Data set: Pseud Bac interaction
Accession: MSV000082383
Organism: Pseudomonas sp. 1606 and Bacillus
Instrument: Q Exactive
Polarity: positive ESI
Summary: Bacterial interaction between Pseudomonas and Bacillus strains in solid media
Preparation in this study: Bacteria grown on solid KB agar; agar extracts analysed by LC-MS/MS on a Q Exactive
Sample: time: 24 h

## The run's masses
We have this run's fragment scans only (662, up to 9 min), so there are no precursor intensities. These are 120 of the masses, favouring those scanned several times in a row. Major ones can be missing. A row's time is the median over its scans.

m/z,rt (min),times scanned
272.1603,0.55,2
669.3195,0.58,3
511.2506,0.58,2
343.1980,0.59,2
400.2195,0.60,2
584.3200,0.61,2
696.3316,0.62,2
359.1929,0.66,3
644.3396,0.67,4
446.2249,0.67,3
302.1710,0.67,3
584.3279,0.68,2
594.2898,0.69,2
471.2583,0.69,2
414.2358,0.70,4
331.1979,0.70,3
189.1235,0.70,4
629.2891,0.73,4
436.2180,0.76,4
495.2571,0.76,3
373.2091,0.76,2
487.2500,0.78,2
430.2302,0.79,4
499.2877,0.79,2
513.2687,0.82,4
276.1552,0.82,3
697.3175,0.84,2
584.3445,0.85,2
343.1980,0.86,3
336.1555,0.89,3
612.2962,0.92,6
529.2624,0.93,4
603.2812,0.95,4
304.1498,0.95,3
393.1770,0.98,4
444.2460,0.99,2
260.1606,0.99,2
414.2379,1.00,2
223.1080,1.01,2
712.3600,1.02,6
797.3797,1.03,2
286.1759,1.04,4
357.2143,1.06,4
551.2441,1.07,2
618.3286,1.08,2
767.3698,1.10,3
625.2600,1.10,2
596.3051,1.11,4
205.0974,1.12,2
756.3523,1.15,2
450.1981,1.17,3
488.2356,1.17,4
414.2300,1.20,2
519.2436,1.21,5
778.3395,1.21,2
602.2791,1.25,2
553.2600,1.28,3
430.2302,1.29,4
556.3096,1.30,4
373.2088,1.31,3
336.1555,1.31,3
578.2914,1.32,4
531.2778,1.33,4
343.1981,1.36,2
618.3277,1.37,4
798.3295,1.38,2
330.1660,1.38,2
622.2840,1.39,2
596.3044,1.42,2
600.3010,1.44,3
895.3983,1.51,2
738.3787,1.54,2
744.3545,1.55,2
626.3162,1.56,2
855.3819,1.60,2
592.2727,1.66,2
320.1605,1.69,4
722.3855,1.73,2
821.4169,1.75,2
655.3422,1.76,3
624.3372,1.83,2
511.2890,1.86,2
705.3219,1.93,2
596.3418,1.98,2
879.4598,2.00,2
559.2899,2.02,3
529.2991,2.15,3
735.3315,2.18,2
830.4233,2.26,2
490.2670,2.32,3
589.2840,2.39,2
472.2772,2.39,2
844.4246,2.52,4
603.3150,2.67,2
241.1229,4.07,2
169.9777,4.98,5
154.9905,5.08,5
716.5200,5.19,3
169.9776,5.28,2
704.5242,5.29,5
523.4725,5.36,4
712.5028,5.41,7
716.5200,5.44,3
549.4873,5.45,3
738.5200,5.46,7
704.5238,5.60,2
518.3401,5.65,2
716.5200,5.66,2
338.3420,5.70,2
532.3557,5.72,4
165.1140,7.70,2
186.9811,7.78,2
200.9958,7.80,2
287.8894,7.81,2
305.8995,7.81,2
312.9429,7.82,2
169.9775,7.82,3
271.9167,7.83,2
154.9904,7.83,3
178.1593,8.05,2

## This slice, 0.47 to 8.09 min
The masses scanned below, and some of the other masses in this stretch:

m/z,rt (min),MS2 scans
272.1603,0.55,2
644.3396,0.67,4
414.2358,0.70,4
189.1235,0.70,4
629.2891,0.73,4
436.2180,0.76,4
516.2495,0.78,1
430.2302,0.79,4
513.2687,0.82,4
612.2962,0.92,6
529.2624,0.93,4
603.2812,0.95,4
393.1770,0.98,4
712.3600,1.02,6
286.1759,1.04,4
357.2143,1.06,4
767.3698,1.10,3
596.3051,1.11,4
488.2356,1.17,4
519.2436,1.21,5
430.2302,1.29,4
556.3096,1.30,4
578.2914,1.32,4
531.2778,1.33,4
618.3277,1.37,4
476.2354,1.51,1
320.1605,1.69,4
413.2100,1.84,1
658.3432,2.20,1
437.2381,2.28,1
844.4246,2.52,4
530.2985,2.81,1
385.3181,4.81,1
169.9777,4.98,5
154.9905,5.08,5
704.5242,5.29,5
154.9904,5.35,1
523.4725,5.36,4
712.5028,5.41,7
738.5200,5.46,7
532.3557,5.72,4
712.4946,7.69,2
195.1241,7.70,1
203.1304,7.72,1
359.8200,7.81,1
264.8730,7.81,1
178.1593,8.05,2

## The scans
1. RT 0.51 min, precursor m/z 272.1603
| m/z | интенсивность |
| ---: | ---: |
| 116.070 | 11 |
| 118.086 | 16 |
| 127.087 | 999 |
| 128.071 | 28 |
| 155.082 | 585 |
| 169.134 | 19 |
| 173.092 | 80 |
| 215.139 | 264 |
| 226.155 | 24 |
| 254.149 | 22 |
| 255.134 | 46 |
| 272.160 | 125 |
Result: [M+H]+ of C12H21N3O4; a weak lead is Gly-Pro-Val, CC(C)C(NC(=O)C1CCCN1C(=O)CN)C(=O)O or something close to it. Estimated probability 0.64. Likely class: Polypeptides.
Fragment ions:
  m/z 173.092 C7H13N2O3+ (C5H9NO lost)
  m/z 215.139 C10H19N2O3+ (C2H3NO lost)
  m/z 255.134 C12H19N2O4+ (NH3 lost)
  m/z 272.160 precursor

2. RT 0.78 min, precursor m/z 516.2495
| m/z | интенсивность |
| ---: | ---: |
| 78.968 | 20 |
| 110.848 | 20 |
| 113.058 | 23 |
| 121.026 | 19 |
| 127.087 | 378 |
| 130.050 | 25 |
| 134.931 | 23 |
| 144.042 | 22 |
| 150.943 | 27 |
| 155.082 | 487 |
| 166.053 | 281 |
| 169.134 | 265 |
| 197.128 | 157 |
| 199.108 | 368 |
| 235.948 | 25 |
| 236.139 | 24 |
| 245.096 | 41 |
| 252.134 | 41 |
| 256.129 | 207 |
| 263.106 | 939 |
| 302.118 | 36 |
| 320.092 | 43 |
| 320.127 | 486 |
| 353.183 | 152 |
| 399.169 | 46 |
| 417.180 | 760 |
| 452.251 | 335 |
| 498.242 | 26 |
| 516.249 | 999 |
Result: Likely formula C22H37N5O7S ([M+H]+, ion C22H38N5O7S+). Estimated probability 0.83.
Fragment ions:
  m/z 166.053 C5H12NO3S+
  m/z 169.134 C9H17N2O+
  m/z 197.128 C10H17N2O2+
  m/z 199.108 C9H15N2O3+
  m/z 252.134 C12H18N3O3+
  m/z 256.129 C11H18N3O4+
  m/z 320.092 C11H18N3O6S+
  m/z 353.183 C16H25N4O5+
  m/z 399.169 C17H27N4O5S+
  m/z 417.180 C17H29N4O6S+ (C5H9NO lost)
  m/z 452.251 C21H34N5O6+ (CH4OS lost)
  m/z 516.249 precursor

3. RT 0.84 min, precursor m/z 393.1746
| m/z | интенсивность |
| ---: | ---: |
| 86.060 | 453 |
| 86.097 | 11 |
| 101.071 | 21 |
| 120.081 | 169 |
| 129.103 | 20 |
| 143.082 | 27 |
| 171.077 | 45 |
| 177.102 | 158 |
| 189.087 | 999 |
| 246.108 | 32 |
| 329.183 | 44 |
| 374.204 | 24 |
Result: Ranked ion formulas (unconfirmed): C16H26N4NaO6+, score 0.09. By mass alone: 120.081 C8H10N+, 86.060 C4H8NO+. Often a marker: 120.081 (phenylalanine immonium); isomers are possible.

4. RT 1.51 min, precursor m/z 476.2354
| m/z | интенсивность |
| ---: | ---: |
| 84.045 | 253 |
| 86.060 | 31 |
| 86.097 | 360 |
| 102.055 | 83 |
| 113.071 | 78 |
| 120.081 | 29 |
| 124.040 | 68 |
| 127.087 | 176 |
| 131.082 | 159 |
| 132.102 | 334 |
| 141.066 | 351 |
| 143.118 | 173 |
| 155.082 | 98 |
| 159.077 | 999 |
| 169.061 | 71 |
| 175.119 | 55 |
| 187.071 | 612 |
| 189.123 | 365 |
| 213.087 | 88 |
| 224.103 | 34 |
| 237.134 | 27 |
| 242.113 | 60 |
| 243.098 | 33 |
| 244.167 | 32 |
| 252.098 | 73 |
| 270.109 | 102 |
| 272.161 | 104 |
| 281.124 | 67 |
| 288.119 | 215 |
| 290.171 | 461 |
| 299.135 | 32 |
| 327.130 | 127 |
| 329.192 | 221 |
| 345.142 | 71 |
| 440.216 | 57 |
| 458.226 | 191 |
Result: Precursor loses H2O to 458.226. By mass alone: 169.061 C7H9N2O3+, 159.077 C6H11N2O3+, 143.118 C7H15N2O+, 141.066 C6H9N2O2+, 132.102 C6H14NO2+, 131.082 C5H11N2O2+, 124.040 C6H6NO2+, 113.071 C5H9N2O+, 102.055 C4H8NO2+, 86.097 C5H12N+, 84.045 C4H6NO+. Often a marker: 86.097 (leucine or isoleucine immonium), 84.045 (glutamate or glutamine fragment); isomers are possible.

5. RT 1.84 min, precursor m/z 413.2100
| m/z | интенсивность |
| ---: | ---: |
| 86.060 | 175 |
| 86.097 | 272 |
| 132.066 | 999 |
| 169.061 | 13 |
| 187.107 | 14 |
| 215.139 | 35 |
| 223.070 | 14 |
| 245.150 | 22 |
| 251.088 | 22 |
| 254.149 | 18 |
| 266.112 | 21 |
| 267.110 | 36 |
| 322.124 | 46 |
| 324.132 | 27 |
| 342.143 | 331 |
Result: By mass alone: 132.066 C5H10NO3+, 86.097 C5H12N+, 86.060 C4H8NO+. Often a marker: 86.097 (leucine or isoleucine immonium); isomers are possible.

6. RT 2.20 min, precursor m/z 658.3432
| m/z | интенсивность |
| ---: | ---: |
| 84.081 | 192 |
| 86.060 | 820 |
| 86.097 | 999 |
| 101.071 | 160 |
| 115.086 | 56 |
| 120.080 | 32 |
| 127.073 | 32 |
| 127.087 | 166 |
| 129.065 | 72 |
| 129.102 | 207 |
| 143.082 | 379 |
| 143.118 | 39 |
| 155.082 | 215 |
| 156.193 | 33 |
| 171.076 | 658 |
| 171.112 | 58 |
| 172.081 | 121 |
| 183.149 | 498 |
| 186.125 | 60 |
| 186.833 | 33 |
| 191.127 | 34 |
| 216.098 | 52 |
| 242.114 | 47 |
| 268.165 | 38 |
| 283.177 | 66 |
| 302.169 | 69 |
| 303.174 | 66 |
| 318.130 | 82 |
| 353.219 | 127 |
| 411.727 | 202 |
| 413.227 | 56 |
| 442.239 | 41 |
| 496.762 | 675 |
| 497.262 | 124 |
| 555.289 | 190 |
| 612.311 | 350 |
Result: By mass alone: 171.076 C7H11N2O3+, 143.082 C6H11N2O2+, 129.102 C6H13N2O+, 129.065 C5H9N2O2+, 115.086 C5H11N2O+, 101.071 C4H9N2O+, 86.097 C5H12N+, 86.060 C4H8NO+, 84.081 C5H10N+. Often a marker: 86.097 (leucine or isoleucine immonium), 84.081 (lysine or pipecolate immonium); isomers are possible.

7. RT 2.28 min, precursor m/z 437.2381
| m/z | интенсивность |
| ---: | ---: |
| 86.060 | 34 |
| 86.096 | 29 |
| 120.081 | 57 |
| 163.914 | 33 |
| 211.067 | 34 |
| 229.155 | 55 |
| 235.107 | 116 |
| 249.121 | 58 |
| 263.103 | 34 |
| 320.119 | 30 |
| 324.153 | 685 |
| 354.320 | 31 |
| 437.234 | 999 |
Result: By mass alone: 120.081 C8H10N+, 86.060 C4H8NO+.

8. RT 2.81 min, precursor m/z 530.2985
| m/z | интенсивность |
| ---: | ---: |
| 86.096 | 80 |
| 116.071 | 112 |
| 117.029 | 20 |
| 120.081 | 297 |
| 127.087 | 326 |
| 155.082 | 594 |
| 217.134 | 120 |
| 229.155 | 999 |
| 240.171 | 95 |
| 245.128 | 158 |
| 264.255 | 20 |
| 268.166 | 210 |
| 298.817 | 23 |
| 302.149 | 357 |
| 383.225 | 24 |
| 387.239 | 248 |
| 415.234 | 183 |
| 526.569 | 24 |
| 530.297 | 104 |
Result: Likely formula C27H39N5O6 ([M+H]+, ion C27H40N5O6+). Estimated probability 0.81. Likely class: Polypeptides. A better scan would help confirm this.
Fragment ions:
  m/z 86.096 C5H12N+
  m/z 116.071 C5H10NO2+
  m/z 120.081 C8H10N+
  m/z 217.134 C13H17N2O+
  m/z 229.155 C11H21N2O3+
  m/z 240.171 C12H22N3O2+
  m/z 245.128 C14H17N2O2+
  m/z 268.166 C13H22N3O3+
  m/z 302.149 C16H20N3O3+
  m/z 387.239 C21H31N4O3+
  m/z 415.234 C22H31N4O4+
  m/z 530.297 precursor
Ranked candidates for C27H39N5O6 [M+H]+:
  11% CCC(C)C(NC(=O)CNC(=O)C1CCCN1C(=O)C(N)Cc1ccccc1)C(=O)N1CCCC1C(=O)O (in silico)
  5% CC(C)CC(NC(=O)CNC(=O)C1CCCN1C(=O)C(N)Cc1ccccc1)C(=O)N1CCCC1C(=O)O (in silico)
  84% other

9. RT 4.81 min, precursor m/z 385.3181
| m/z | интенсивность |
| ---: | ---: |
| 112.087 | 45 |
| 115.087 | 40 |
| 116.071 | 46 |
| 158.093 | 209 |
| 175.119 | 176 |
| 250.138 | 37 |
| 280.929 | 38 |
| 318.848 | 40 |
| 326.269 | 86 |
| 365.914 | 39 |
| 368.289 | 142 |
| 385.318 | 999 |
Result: [M+H]+ of C20H40N4O3; a weak lead is C14:0 N-Acyl Arginine, CCCCCCCCCCCCCC(=O)NC(CCCN=C(N)N)C(=O)O or something close to it. Estimated probability 0.55.
Fragment ions:
  m/z 112.087 C5H10N3+
  m/z 115.087 C5H11N2O+
  m/z 116.071 C5H10NO2+
  m/z 158.093 C6H12N3O2+
  m/z 175.119 C6H15N4O2+
  m/z 326.269 C19H36NO3+ (CH5N3 lost)
  m/z 385.318 precursor

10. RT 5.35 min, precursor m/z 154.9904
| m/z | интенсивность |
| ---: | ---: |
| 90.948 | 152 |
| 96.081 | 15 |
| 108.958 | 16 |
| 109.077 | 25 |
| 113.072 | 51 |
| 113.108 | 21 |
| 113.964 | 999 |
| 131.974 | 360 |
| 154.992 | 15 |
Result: Likely inorganic or metal-containing ion. Estimated probability 0.80.

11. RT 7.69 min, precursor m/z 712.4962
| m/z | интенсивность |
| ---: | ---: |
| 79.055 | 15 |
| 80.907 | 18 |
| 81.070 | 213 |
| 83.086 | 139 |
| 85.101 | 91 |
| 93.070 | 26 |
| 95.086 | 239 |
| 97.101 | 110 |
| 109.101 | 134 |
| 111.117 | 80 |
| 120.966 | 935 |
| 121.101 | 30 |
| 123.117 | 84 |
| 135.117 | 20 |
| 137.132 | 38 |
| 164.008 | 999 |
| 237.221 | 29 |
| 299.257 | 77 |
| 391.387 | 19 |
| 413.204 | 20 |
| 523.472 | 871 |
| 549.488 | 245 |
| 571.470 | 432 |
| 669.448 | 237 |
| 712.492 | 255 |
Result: By mass alone: 123.117 C9H15+, 111.117 C8H15+, 109.101 C8H13+, 97.101 C7H13+, 95.086 C7H11+, 85.101 C6H13+, 83.086 C6H11+, 81.070 C6H9+.

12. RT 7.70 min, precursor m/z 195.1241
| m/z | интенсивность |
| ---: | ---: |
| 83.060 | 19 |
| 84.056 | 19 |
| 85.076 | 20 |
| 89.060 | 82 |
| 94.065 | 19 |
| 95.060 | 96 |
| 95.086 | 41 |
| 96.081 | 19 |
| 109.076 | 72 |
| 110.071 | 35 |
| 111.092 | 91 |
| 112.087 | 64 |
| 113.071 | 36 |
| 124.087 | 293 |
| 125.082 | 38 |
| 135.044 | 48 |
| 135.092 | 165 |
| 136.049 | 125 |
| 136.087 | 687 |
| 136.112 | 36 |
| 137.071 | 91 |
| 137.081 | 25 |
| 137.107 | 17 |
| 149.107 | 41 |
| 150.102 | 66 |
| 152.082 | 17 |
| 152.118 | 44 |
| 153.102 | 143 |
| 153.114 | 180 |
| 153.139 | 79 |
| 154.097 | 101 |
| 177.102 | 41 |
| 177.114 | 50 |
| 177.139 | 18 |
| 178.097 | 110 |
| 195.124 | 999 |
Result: Best ion formula, uncertain: C9H15N4O+. The call may need more than this one scan. Estimated probability 0.81.
Fragment ions:
  m/z 95.060 C5H7N2+
  m/z 95.086 C7H11+
  m/z 109.076 C6H9N2+ (C3H6N2O lost)
  m/z 110.071 C5H8N3+ (C4H7NO lost)
  m/z 111.092 C6H11N2+ (C3H4N2O lost)
  m/z 112.087 C5H10N3+ (C4H5NO lost)
  m/z 113.071 C5H9N2O+ (C4H6N2 lost)
  m/z 124.087 C6H10N3+ (C3H5NO lost)
  m/z 125.082 C5H9N4+ (C4H6O lost)
  m/z 135.092 C8H11N2+ (CH4N2O lost)
  m/z 136.087 C7H10N3+ (C2H5NO lost)
  m/z 137.071 C7H9N2O+ (C2H6N2 lost)
  m/z 150.102 C8H12N3+ (CH3NO lost)
  m/z 152.118 C8H14N3+ (HNCO lost)
  m/z 153.102 C8H13N2O+ (CH2N2 lost)
  m/z 153.114 C7H13N4+ (C2H2O lost)
  m/z 154.097 C7H12N3O+ (C2H3N lost)
  m/z 178.097 C9H12N3O+ (NH3 lost)
  m/z 195.124 precursor

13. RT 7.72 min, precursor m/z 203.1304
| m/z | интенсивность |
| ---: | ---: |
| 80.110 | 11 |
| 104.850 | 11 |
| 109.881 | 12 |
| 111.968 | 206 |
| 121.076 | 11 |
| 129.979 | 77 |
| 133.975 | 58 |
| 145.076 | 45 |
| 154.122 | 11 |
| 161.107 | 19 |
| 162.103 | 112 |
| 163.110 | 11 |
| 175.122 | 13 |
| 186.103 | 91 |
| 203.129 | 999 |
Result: Best ion formula, uncertain: C11H15N4+.

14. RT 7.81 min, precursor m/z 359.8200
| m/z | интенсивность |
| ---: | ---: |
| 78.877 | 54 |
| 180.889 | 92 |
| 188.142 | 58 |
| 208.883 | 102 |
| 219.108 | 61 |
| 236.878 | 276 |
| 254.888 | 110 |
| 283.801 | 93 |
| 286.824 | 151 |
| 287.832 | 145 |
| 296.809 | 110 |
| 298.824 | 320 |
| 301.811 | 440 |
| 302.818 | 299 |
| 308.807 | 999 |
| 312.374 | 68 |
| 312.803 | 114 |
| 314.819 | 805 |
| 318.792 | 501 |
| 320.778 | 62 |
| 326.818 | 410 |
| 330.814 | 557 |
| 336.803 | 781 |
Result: Likely inorganic or metal-containing ion. Estimated probability 0.80.

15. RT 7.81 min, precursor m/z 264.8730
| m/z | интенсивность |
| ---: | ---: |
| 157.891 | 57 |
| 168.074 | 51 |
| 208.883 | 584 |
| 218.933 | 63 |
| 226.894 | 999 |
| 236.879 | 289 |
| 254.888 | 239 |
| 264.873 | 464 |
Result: Likely inorganic or metal-containing ion. Estimated probability 0.80.

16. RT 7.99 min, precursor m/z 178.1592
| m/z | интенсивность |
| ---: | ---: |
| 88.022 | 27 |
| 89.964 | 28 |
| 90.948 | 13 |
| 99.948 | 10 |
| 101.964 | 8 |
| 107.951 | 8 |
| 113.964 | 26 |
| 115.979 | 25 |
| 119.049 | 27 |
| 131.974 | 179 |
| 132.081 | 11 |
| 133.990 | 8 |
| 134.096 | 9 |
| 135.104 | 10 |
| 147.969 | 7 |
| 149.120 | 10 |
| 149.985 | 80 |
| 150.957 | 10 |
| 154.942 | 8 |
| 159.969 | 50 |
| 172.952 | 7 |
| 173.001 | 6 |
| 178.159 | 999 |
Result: Best ion formula, uncertain: C12H20N+. The call may need more than this one scan.

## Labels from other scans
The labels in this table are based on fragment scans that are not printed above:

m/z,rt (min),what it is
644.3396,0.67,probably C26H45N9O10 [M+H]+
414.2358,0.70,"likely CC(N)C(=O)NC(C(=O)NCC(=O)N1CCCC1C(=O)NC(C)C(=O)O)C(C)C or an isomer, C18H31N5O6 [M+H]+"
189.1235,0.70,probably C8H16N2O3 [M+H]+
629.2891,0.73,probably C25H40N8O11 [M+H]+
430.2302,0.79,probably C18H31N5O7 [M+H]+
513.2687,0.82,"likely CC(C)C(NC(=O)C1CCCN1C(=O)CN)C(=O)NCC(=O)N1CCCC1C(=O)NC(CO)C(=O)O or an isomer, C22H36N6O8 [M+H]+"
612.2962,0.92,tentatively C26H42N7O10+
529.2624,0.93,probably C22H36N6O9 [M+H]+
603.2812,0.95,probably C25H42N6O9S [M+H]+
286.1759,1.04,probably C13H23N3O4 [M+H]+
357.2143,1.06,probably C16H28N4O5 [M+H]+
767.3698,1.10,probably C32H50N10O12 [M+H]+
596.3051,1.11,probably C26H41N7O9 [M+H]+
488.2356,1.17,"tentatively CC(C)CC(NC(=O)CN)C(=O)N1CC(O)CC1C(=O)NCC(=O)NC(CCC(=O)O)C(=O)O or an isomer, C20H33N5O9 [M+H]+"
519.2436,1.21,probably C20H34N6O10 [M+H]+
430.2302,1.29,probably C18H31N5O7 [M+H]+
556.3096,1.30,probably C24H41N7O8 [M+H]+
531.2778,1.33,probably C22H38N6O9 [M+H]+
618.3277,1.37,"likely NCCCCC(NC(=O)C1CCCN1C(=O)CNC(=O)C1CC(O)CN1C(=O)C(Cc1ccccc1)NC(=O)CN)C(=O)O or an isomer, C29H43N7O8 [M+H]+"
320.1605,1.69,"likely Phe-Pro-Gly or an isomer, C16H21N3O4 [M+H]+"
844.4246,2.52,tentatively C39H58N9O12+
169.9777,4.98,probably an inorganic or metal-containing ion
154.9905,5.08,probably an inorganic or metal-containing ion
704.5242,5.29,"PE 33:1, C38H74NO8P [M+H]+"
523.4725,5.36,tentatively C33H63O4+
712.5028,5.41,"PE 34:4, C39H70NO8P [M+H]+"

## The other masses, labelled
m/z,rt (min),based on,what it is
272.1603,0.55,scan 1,"tentatively Gly-Pro-Val or an isomer, C12H21N3O4 [M+H]+"
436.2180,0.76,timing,probably [M+Na]+ of the molecule that gives 414.2358 (C18H31N5O6)
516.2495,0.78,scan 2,probably C22H37N5O7S [M+H]+
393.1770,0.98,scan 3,not assigned
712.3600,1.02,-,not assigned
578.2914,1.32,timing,probably [M+Na]+ of the molecule that gives 556.3096 (C24H41N7O8)
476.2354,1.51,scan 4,not assigned
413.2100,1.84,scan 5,not assigned
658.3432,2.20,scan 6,not assigned
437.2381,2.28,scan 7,not assigned
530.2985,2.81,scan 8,probably C27H39N5O6 [M+H]+
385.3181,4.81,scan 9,"tentatively C14:0 N-Acyl Arginine or an isomer, C20H40N4O3 [M+H]+"
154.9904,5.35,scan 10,probably an inorganic or metal-containing ion
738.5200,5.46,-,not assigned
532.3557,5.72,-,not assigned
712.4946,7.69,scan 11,not assigned
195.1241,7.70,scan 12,tentatively C9H15N4O+
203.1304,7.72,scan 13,tentatively C11H15N4+
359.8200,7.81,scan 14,probably an inorganic or metal-containing ion
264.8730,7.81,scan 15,probably an inorganic or metal-containing ion
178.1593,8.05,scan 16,tentatively C12H20N+

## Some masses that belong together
- At 0.70 min, 2 masses probably come from one molecule, likely CC(N)C(=O)NC(C(=O)NCC(=O)N1CCCC1C(=O)NC(C)C(=O)O)C(C)C or an isomer (C18H31N5O6): 414.2358 [M+H]+ and 436.2180 [M+Na]+.
- At 1.30 min, 2 masses probably come from one molecule, C24H41N7O8: 556.3096 [M+H]+ and 578.2914 [M+Na]+.